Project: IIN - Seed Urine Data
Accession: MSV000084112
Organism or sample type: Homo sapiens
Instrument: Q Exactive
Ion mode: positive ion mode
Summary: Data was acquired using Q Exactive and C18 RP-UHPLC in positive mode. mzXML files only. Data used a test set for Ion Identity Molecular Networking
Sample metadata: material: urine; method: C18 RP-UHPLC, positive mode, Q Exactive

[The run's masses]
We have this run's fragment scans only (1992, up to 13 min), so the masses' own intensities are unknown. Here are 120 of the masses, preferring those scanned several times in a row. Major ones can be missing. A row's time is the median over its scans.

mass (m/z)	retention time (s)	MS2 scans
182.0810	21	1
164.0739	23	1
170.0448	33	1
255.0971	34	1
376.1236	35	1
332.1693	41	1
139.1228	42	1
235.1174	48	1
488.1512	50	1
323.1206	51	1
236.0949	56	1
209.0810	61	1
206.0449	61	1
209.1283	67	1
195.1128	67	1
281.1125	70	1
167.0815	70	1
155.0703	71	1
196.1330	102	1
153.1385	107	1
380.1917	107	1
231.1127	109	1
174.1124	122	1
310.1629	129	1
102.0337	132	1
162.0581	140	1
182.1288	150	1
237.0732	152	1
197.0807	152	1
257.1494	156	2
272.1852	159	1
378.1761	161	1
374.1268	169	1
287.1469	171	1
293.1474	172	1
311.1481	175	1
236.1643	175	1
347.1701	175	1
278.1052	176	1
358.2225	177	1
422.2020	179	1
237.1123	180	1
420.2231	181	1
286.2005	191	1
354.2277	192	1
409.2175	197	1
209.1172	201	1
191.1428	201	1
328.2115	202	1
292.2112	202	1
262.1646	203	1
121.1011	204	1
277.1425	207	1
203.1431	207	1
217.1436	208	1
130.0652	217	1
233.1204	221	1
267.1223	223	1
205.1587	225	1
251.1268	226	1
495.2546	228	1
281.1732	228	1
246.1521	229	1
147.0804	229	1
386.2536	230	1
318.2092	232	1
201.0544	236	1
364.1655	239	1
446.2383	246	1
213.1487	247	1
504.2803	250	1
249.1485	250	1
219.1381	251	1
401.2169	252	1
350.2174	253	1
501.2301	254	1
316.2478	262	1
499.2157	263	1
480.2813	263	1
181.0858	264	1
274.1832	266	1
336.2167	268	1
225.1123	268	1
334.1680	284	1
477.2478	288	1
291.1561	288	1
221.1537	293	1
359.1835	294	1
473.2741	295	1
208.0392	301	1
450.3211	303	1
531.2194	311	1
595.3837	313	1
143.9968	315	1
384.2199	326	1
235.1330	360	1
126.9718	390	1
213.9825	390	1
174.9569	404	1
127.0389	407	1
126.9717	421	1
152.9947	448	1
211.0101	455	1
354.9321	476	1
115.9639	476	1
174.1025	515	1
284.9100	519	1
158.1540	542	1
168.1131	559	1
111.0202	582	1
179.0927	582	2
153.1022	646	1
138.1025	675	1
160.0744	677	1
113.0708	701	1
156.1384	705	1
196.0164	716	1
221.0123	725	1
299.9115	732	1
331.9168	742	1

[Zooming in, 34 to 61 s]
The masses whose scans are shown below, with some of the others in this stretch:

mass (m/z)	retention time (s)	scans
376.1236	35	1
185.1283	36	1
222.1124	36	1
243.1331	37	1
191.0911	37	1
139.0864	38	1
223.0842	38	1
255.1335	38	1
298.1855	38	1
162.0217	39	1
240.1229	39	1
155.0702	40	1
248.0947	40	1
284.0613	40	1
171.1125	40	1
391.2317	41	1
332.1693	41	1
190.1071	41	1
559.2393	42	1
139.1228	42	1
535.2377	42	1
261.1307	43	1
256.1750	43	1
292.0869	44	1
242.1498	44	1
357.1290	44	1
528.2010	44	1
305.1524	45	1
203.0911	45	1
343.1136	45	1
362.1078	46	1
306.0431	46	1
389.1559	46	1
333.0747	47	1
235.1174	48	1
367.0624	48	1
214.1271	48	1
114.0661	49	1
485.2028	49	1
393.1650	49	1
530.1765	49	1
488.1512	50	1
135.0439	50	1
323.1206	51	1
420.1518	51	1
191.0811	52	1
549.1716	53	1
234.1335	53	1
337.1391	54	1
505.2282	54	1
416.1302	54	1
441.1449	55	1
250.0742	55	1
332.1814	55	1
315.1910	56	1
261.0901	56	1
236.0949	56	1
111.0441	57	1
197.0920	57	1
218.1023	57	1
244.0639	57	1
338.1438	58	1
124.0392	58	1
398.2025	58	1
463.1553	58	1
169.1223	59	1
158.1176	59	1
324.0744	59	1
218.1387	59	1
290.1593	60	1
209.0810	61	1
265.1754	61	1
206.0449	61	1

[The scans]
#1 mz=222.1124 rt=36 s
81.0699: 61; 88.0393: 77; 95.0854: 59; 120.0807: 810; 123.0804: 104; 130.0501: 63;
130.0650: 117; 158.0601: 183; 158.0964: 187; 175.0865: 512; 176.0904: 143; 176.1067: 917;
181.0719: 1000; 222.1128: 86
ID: C12H16NO3+; most likely C12H15NO3 as [M+H]+. No structure assigned. (p = 0.94).
Fragment ions:
  81.0699: C6H9+
  88.0393: C3H6NO2+
  95.0854: C7H11+
  120.0807: C8H10N+
  123.0804: C8H11O+ loss of C4H5NO2
  130.0501: C5H8NO3+ loss of C7H8
  130.0650: C9H8N+ loss of C3H8O3
  158.0601: C10H8NO+
  158.0964: C11H12N+ loss of CH2O2 + H2O
  176.1067: C11H14NO+ loss of CH2O2
  222.1128: C12H16NO3+ precursor

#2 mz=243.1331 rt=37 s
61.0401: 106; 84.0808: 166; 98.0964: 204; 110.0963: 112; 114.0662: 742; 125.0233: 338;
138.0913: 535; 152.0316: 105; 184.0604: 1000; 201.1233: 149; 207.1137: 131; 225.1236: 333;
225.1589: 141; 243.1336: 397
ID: C11H19N2O4+; most likely C11H18N2O4 as [M+H]+. No structure assigned. (p = 0.76). Class: Carboxylic acids and derivatives.
Structure candidates for C11H18N2O4 [M+H]+, most likely first:
  Naepl, CC(=O)NC(CCCCNC=CC=O)C(=O)O: 0.43
  something else: 0.57
Fragment ions:
  84.0808: C5H10N+
  98.0964: C6H12N+
  110.0963: C7H12N+
  125.0233: C6H5O3+
  138.0913: C8H12NO+
  184.0604: C8H10NO4+ loss of C3H9N
  201.1233: C9H17N2O3+ loss of C2H2O
  207.1137: C11H15N2O2+ loss of 2 H2O
  225.1236: C11H17N2O3+ loss of H2O
  243.1336: C11H19N2O4+ precursor

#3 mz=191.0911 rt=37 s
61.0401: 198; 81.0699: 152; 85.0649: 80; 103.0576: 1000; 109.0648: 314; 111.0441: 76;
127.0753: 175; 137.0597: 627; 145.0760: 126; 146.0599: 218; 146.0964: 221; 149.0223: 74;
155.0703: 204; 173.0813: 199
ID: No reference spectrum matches. No confident formula. Precursor loses H2O to 173.0813, 2 H2O to 155.0703, 3 H2O to 137.0597, CH2O2 + H2O to 127.0753. By mass alone: 145.0760 C9H9N2+, 127.0753 C7H11O2+, 85.0649 C5H9O+, 81.0699 C6H9+.

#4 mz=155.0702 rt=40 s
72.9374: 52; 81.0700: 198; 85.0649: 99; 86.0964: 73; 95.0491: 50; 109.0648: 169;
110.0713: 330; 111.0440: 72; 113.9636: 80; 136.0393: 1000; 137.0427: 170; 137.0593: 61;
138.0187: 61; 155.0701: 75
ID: Best ion formula, uncertain: C8H11O3+. Possibly formed in the source. Much of the strong signal is not assigned to this ion.

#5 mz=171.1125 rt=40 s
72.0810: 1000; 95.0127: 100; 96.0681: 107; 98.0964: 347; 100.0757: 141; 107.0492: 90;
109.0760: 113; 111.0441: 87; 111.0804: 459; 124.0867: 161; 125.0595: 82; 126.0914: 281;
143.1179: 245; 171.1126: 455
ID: C8H15N2O2+; most likely C8H14N2O2 as [M+H]+. No structure assigned. (p = 0.86).
Structure candidates for C8H14N2O2 [M+H]+, most likely first:
  2-methyl-5-propan-2-yl-2,5-dihydropyrazine-3,6-diol, CC1N=C(O)C(C(C)C)N=C1O: 0.38
  something else: 0.62
Fragment ions:
  72.0810: C4H10N+ loss of C4H5NO2
  98.0964: C6H12N+ loss of C2H3NO2
  100.0757: C5H10NO+ loss of C3H5NO
  107.0492: C7H7O+
  109.0760: C6H9N2+ loss of C2H6O2
  111.0441: C6H7O2+ loss of C2H8N2
  111.0804: C7H11O+ loss of CH4N2O
  125.0595: C7H9O2+ loss of CH6N2
  126.0914: C7H12NO+ loss of CH3NO
  143.1179: C7H15N2O+ loss of CO
  171.1126: C8H15N2O2+ precursor

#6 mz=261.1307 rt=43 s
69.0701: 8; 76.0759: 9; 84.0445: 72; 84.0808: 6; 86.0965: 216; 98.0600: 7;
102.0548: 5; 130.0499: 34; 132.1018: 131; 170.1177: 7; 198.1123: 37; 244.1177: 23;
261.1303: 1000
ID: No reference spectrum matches. No confident formula. By mass alone: 132.1018 C6H14NO2+, 86.0965 C5H12N+, 84.0445 C4H6NO+. Commonly read as 86.0965 (leucine or isoleucine immonium), 84.0445 (glutamate or glutamine fragment), though other structures fit.

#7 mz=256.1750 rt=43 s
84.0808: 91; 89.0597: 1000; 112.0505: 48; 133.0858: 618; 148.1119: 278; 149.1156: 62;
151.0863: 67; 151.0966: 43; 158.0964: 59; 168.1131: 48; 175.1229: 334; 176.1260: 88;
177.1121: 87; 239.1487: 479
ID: Tentatively pentaethylene glycol, OCCOCCOCCOCCOCCO (C10H22O6, [M+NH4]+). (p = 0.57). Class: Organooxygen compounds.
Structure candidates for C10H22O6 [M+NH4]+, most likely first:
  pentaethylene glycol, OCCOCCOCCOCCOCCO: 0.57
  something else: 0.43
Fragment ions:
  89.0597: C4H9O2+
  133.0858: C6H13O3+
  151.0966: C6H15O4+
  177.1121: C8H17O4+
  239.1487: C10H23O6+ loss of NH3

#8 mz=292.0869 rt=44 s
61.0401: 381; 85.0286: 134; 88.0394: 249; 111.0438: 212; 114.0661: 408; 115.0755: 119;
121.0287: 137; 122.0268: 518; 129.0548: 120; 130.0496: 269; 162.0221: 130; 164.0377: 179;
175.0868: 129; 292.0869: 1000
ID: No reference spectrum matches. No confident formula. By mass alone: 129.0548 C6H9O3+, 115.0755 C6H11O2+, 114.0661 C4H8N3O+, 88.0394 C3H6NO2+, 85.0286 C4H5O2+.

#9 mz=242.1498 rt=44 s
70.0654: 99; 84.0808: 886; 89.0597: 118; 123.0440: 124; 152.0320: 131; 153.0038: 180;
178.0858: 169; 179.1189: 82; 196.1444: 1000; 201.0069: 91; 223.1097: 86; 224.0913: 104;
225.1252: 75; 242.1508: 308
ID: C11H20N3O3+; most likely C11H19N3O3 as [M+H]+. No structure assigned. (p = 0.83). Class: Carboxylic acids and derivatives.
Structure candidates for C11H19N3O3 [M+H]+, most likely first:
  N6-[(2R)-3,4-Dihydro-2H-pyrrol-2-ylcarbonyl]-lysine, NC(CCCCNC(=O)C1CCC=N1)C(=O)O: 0.33
  2-amino-6-[[(2S)-2-aminopent-4-ynoyl]amino]hexanoic acid, C#CCC(N)C(=O)NCCCCC(N)C(=O)O: 0.05
  something else: 0.62
Fragment ions:
  70.0654: C4H8N+
  84.0808: C5H10N+
  123.0440: C7H7O2+
  178.0858: C10H12NO2+
  179.1189: C10H15N2O+ loss of CH5NO2
  196.1444: C10H18N3O+ loss of CH2O2
  242.1508: C11H20N3O3+ precursor

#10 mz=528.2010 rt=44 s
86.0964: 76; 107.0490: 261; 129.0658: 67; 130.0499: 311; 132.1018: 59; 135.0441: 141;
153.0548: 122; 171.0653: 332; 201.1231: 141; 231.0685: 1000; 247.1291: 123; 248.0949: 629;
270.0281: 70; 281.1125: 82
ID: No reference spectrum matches. Ranked ion formulas (unconfirmed): C23H34N3O9S+ 0.24. By mass alone: 171.0653 C8H11O4+, 153.0548 C8H9O3+, 132.1018 C6H14NO2+, 130.0499 C5H8NO3+, 129.0658 C5H9N2O2+, 107.0490 C7H7O+, 86.0964 C5H12N+.

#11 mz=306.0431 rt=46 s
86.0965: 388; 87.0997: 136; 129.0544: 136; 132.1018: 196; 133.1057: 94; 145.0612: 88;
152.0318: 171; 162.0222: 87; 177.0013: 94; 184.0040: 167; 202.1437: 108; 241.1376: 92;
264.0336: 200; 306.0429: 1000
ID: Best ion formula, uncertain: C9H17NNaO5S2+. Another ion of the same compound would help confirm this. (p = 0.58).
Fragment ions:
  86.0965: C5H12N+
  129.0544: C6H9O3+
  132.1018: C6H14NO2+
  152.0318: C5H7NNaO3+
  162.0222: C5H8NO3S+
  177.0013: C4H10NaO2S2+
  184.0040: C5H7NNaO3S+
  264.0336: C7H15NNaO4S2+ loss of C2H2O
  306.0429: C9H17NNaO5S2+ precursor

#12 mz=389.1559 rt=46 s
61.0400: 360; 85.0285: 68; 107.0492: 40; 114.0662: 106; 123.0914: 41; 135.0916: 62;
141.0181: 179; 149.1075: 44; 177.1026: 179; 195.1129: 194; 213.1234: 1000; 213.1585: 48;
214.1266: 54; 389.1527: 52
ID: Best ion formula, uncertain: C16H25N2O9+. (p = 0.78).
Fragment ions:
  85.0285: C4H5O2+
  123.0914: C7H11N2+
  135.0916: C8H11N2+
  141.0181: C6H5O4+
  149.1075: C9H13N2+
  177.1026: C10H13N2O+
  195.1129: C10H15N2O2+
  213.1234: C10H17N2O3+
  389.1527: C16H25N2O9+ precursor

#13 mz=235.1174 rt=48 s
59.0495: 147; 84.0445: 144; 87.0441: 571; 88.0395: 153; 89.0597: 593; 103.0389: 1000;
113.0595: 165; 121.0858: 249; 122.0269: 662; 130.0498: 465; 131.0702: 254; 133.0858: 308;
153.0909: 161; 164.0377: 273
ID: Best ion formula, uncertain: C10H19O6+. (p = 0.80).
Fragment ions:
  59.0495: C3H7O+
  87.0441: C4H7O2+
  89.0597: C4H9O2+
  103.0389: C4H7O3+
  113.0595: C6H9O2+
  121.0858: C5H13O3+
  131.0702: C6H11O3+
  133.0858: C6H13O3+
  153.0909: C9H13O2+

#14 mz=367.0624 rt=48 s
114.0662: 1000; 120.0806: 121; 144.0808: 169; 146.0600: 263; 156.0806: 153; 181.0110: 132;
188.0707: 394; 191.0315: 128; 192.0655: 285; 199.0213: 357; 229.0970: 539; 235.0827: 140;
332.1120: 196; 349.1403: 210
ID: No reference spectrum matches. Ranked ion formulas (unconfirmed): C15H16ClN4O3S+ 0.17. Precursor loses C6H8O6 to 191.0315. By mass alone: 156.0806 C11H10N+, 144.0808 C10H10N+, 120.0806 C8H10N+, 114.0662 C4H8N3O+.

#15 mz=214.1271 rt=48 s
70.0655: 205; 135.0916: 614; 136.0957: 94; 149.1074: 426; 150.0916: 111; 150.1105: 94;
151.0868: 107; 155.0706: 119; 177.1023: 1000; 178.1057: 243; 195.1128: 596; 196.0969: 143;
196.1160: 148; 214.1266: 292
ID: C10H17N2O3+; most likely C10H16N2O3 as [M+H]+. No structure assigned. (p = 0.91) Class: Diazines. What was isolated is the M+1 isotope of that ion.

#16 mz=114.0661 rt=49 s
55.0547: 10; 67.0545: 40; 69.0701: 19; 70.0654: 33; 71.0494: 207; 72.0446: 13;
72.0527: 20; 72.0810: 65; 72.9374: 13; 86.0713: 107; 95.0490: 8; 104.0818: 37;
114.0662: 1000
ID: Composition C4H8N3O+; not identified further. This scan alone may not settle the call.

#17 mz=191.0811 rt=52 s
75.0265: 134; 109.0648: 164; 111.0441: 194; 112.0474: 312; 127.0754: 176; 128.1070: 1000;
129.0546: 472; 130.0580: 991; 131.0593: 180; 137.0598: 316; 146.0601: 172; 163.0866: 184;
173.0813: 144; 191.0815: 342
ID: Best ion formula, uncertain: C10H11N2O2+. The call may need more than this one scan. Much of the strong signal is not assigned to this ion.

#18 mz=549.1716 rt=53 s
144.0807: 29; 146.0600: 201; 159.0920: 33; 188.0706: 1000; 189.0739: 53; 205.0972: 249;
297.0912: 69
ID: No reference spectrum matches. Ranked ion formulas (unconfirmed): C25H29N2O12+ 0.48.

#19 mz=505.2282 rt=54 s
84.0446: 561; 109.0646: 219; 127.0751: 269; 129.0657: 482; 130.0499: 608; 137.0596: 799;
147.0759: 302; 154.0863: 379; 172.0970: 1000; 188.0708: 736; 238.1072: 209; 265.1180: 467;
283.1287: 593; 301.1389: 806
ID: C24H33N4O8+; most likely C24H32N4O8 as [M+H]+. No structure assigned. (p = 0.96). Class: Carboxylic acids and derivatives.
Fragment ions:
  84.0446: C4H6NO+
  109.0646: C7H9O+
  127.0751: C7H11O2+
  129.0657: C5H9N2O2+
  130.0499: C5H8NO3+
  137.0596: C8H9O2+
  147.0759: C5H11N2O3+
  154.0863: C8H12NO2+
  172.0970: C8H14NO3+
  188.0708: C11H10NO2+
  238.1072: C12H16NO4+
  265.1180: C13H17N2O4+
  283.1287: C13H19N2O5+
  301.1389: C13H21N2O6+

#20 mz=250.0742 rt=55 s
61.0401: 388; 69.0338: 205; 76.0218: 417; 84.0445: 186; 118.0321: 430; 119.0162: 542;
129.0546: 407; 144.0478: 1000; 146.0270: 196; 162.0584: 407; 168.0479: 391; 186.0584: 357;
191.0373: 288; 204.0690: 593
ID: C9H16NO5S+; most likely C9H15NO5S as [M+H]+. No structure assigned. (p = 0.99). Class: Carboxylic acids and derivatives.
Structure candidates for C9H15NO5S [M+H]+, most likely first:
  CC(=O)NC(CSCC(C)C(=O)O)C(=O)O: 0.16
  3-[(2R)-2-acetamido-2-carboxyethyl]sulfanylbutanoic acid, CC(=O)NC(CSC(C)CC(=O)O)C(=O)O: 0.10
  something else: 0.74
Fragment ions:
  69.0338: C4H5O+
  76.0218: C2H6NS+
  84.0445: C4H6NO+
  118.0321: C4H8NOS+
  119.0162: C4H7O2S+
  129.0546: C6H9O3+
  144.0478: C6H10NOS+
  146.0270: C5H8NO2S+
  162.0584: C6H12NO2S+ loss of C3H4O3
  168.0479: C8H10NOS+
  186.0584: C8H12NO2S+ loss of CH2O2 + H2O
  191.0373: C7H11O4S+ loss of C2H5NO
  204.0690: C8H14NO3S+ loss of CH2O2

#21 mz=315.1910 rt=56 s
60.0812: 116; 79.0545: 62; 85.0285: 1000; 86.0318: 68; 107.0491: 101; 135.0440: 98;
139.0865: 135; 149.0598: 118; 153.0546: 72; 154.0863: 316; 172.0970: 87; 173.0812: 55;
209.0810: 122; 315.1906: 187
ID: Composition C15H27N2O5+; not identified further. (p = 0.99).
Fragment ions:
  60.0812: C3H10N+
  79.0545: C6H7+
  85.0285: C4H5O2+
  107.0491: C7H7O+
  135.0440: C8H7O2+
  139.0865: C7H11N2O+
  149.0598: C9H9O2+
  153.0546: C8H9O3+
  154.0863: C8H12NO2+
  172.0970: C8H14NO3+
  173.0812: C8H13O4+
  315.1906: C15H27N2O5+ precursor

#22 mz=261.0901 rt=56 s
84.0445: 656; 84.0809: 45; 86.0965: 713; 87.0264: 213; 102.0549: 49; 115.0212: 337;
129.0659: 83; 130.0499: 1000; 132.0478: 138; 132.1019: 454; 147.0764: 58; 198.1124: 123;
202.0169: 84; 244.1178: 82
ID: Best ion formula, uncertain: C10H17N2O4S+. (p = 0.82). Class: Carboxylic acids and derivatives.
Fragment ions:
  84.0445: C4H6NO+
  84.0809: C5H10N+
  86.0965: C5H12N+
  87.0264: C4H7S+
  102.0549: C4H8NO2+
  115.0212: C5H7OS+
  129.0659: C5H9N2O2+
  130.0499: C5H8NO3+
  132.0478: C5H10NOS+
  132.1019: C6H14NO2+
  147.0764: C5H11N2O3+
  198.1124: C10H16NO3+ loss of HNOS
  202.0169: C7H8NO4S+ loss of C3H9N

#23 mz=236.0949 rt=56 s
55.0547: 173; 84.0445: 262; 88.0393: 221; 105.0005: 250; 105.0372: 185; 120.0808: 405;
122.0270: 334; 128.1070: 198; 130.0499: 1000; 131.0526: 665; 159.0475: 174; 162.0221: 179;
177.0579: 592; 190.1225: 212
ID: C9H18NO4S+; most likely C9H17NO4S as [M+H]+. No structure assigned. (p = 0.97). Class: Carboxylic acids and derivatives.
Structure candidates for C9H17NO4S [M+H]+, most likely first:
  2-acetamido-3-(4-hydroxybutan-2-ylsulfanyl)propanoic acid, CC(=O)NC(CSC(C)CCO)C(=O)O: 0.12
  CC(=O)NC(CSCC(C)CO)C(=O)O: 0.05
  something else: 0.83
Fragment ions:
  55.0547: C4H7+
  84.0445: C4H6NO+
  88.0393: C3H6NO2+
  105.0005: C3H5O2S+
  105.0372: C4H9OS+
  120.0808: C8H10N+
  122.0270: C3H8NO2S+
  128.1070: C7H14NO+
  130.0499: C5H8NO3+
  131.0526: C6H11OS+
  159.0475: C7H11O2S+ loss of C2H7NO2
  162.0221: C5H8NO3S+ loss of C4H10O
  177.0579: C7H13O3S+ loss of C2H5NO

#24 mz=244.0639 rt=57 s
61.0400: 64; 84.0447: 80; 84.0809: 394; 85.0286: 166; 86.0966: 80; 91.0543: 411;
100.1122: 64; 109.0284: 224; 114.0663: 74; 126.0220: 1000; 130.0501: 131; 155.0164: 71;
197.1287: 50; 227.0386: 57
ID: Tentatively phenylacetyltaurine, O=C(Cc1ccccc1)NCCS(=O)(=O)O (C10H13NO4S, [M+H]+). (p = 0.57).
Structure candidates for C10H13NO4S [M+H]+, most likely first:
  phenylacetyltaurine, O=C(Cc1ccccc1)NCCS(=O)(=O)O: 0.57
  something else: 0.43
Fragment ions:
  84.0447: C4H6NO+
  84.0809: C5H10N+
  85.0286: C4H5O2+
  91.0543: C7H7+
  109.0284: C6H5O2+
  126.0220: C2H8NO3S+
  130.0501: C5H8NO3+
  155.0164: C7H7O2S+ loss of C3H7NO2

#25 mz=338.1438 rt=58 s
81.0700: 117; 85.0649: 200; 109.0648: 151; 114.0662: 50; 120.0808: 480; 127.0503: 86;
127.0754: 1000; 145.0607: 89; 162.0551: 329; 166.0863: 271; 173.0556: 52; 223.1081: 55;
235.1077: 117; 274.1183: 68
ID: Composition C13H24NO9+; not identified further. (p = 0.95).
Fragment ions:
  81.0700: C6H9+
  85.0649: C5H9O+
  109.0648: C7H9O+
  127.0754: C7H11O2+
  162.0551: C9H8NO2+
  166.0863: C9H12NO2+

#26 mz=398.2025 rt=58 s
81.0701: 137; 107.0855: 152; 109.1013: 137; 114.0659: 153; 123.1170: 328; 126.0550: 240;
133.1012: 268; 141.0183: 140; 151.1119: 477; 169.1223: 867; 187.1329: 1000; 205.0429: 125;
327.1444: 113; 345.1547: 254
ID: Composition C16H32NO10+; not identified further. (p = 0.99).
Fragment ions:
  81.0701: C6H9+
  107.0855: C8H11+
  109.1013: C8H13+
  123.1170: C9H15+
  133.1012: C10H13+
  141.0183: C6H5O4+
  151.1119: C10H15O+
  169.1223: C10H17O2+
  187.1329: C10H19O3+
  327.1444: C16H23O7+
  345.1547: C16H25O8+ loss of 2 H2O + NH3

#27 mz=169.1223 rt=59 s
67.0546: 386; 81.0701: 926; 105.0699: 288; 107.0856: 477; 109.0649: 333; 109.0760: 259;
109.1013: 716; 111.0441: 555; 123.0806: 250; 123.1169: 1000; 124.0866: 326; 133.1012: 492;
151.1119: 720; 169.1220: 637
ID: Level 4: C10H17O2+.
Fragment ions:
  67.0546: C5H7+
  81.0701: C6H9+ loss of C4H8O2
  105.0699: C8H9+
  107.0856: C8H11+ loss of C2H6O2
  109.0649: C7H9O+ loss of C3H8O
  109.1013: C8H13+ loss of C2H4O2
  111.0441: C6H7O2+ loss of C4H10
  123.0806: C8H11O+ loss of C2H6O
  123.1169: C9H15+ loss of CH2O2
  133.1012: C10H13+ loss of 2 H2O
  151.1119: C10H15O+ loss of H2O
  169.1220: C10H17O2+ precursor

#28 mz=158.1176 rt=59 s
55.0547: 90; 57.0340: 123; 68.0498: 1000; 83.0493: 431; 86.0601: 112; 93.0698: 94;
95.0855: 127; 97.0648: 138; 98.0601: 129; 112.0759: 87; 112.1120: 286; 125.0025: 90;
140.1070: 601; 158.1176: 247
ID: Composition C8H16NO2+; not identified further. (p = 0.97).
Fragment ions:
  55.0547: C4H7+
  57.0340: C3H5O+
  68.0498: C4H6N+ loss of C4H10O2
  83.0493: C5H7O+ loss of C3H9NO
  86.0601: C4H8NO+ loss of C4H8O
  93.0698: C7H9+
  95.0855: C7H11+ loss of CH5NO2
  97.0648: C6H9O+ loss of C2H7NO
  98.0601: C5H8NO+ loss of C3H8O
  112.0759: C6H10NO+ loss of C2H6O
  112.1120: C7H14N+ loss of CH2O2
  140.1070: C8H14NO+ loss of H2O
  158.1176: C8H16NO2+ precursor

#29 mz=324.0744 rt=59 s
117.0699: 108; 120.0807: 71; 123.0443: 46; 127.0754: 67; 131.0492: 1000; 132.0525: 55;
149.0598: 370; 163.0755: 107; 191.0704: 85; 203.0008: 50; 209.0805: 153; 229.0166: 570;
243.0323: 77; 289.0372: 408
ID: C11H18NO8S+; most likely C11H14O8S as [M+NH4]+. No structure assigned. (p = 0.93).
Structure candidates for C11H14O8S [M+NH4]+, most likely first:
  4-hydroxy-5-(4-hydroxy-3-sulfooxyphenyl)pentanoic acid, O=C(O)CCC(O)Cc1ccc(O)c(OS(=O)(=O)O)c1: 0.25
  4-Hydroxy-5-(3',4'-dihydroxyphenyl)-valeric acid 4'-sulfate, O=C(O)CCC(O)Cc1ccc(OS(=O)(=O)O)c(O)c1: 0.07
  4-hydroxy-5-(dihydroxyphenyl)-valeric acid-O-sulphate, O=C(CCC(O)Cc1ccc(O)c(O)c1)OS(=O)(=O)O: 0.03
  something else: 0.65
Fragment ions:
  117.0699: C9H9+
  123.0443: C7H7O2+
  127.0754: C7H11O2+
  131.0492: C9H7O+
  149.0598: C9H9O2+
  163.0755: C10H11O2+
  203.0008: C7H7O5S+
  229.0166: C9H9O5S+
  243.0323: C10H11O5S+
  289.0372: C11H13O7S+ loss of H2O + NH3

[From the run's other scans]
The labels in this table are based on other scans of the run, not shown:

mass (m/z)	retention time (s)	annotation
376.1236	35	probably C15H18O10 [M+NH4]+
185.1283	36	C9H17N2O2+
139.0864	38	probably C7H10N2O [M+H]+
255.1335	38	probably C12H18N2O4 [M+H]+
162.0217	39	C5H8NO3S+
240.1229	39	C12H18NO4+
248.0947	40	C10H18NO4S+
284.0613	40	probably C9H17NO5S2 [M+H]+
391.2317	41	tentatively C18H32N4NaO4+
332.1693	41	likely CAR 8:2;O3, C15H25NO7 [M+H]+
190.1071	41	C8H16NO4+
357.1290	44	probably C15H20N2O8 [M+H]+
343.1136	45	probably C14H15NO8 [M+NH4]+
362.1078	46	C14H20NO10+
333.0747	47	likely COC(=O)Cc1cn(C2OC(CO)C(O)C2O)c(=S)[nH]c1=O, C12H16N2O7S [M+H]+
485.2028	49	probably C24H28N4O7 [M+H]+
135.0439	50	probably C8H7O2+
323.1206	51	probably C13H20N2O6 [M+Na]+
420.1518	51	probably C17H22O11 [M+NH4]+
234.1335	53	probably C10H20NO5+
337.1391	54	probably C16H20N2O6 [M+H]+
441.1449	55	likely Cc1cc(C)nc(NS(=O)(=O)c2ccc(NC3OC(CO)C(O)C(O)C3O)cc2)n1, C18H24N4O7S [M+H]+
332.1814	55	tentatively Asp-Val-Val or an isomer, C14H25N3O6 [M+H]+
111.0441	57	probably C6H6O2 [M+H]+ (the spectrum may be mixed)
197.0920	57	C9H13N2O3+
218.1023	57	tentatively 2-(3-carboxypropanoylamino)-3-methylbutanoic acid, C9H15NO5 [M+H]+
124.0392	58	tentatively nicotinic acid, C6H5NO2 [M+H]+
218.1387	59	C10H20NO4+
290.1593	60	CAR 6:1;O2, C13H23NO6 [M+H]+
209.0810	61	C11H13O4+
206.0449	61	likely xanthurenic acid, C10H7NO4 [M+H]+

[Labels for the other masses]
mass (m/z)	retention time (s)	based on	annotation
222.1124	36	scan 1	probably C12H15NO3 [M+H]+
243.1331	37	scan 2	probably C11H18N2O4 [M+H]+
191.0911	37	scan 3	unlabelled
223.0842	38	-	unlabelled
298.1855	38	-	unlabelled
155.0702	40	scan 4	tentatively C8H11O3+ (the spectrum may be mixed)
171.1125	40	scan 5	probably C8H14N2O2 [M+H]+
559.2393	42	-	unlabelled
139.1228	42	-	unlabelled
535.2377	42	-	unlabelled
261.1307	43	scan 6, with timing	probably [M+Na]+ of the molecule that gives 256.1750 (tentatively pentaethylene glycol), usually a lab contaminant
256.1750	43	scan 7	tentatively pentaethylene glycol, C10H22O6 [M+NH4]+, usually a lab contaminant
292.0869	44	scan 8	unlabelled
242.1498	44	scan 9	probably C11H19N3O3 [M+H]+
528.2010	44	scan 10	unlabelled
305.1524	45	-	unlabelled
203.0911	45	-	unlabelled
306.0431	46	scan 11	tentatively C9H17NNaO5S2+
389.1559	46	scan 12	tentatively C16H25N2O9+
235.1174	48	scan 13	tentatively C10H19O6+
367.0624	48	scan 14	unlabelled
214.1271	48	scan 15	perhaps an isotope peak of C10H17N2O3+
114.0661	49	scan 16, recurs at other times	probably C4H8N3O+ (perhaps background, or a peak's tail)
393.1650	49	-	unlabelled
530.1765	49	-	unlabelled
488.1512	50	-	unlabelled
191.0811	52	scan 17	tentatively C10H11N2O2+ (the spectrum may be mixed)
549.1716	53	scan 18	unlabelled
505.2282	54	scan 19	probably C24H32N4O8 [M+H]+
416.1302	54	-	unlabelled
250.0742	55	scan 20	probably C9H15NO5S [M+H]+
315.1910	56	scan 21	C15H27N2O5+
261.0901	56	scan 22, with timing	probably [M+NH4]+ of the molecule that gives 244.0639 (tentatively phenylacetyltaurine)
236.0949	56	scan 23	probably C9H17NO4S [M+H]+
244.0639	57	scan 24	tentatively phenylacetyltaurine, C10H13NO4S [M+H]+
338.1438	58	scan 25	C13H24NO9+
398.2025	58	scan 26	C16H32NO10+
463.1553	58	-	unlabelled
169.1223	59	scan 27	C10H17O2+
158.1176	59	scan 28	C8H16NO2+
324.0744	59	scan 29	probably C11H14O8S [M+NH4]+
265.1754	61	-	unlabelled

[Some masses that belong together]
- At 43 s, 2 masses probably come from one molecule, tentatively pentaethylene glycol (C10H22O6), usually a lab contaminant: 256.1750 [M+NH4]+ and 261.1307 [M+Na]+.
- At 57 s, 2 masses probably come from one molecule, tentatively phenylacetyltaurine (C10H13NO4S): 244.0639 [M+H]+ and 261.0901 [M+NH4]+.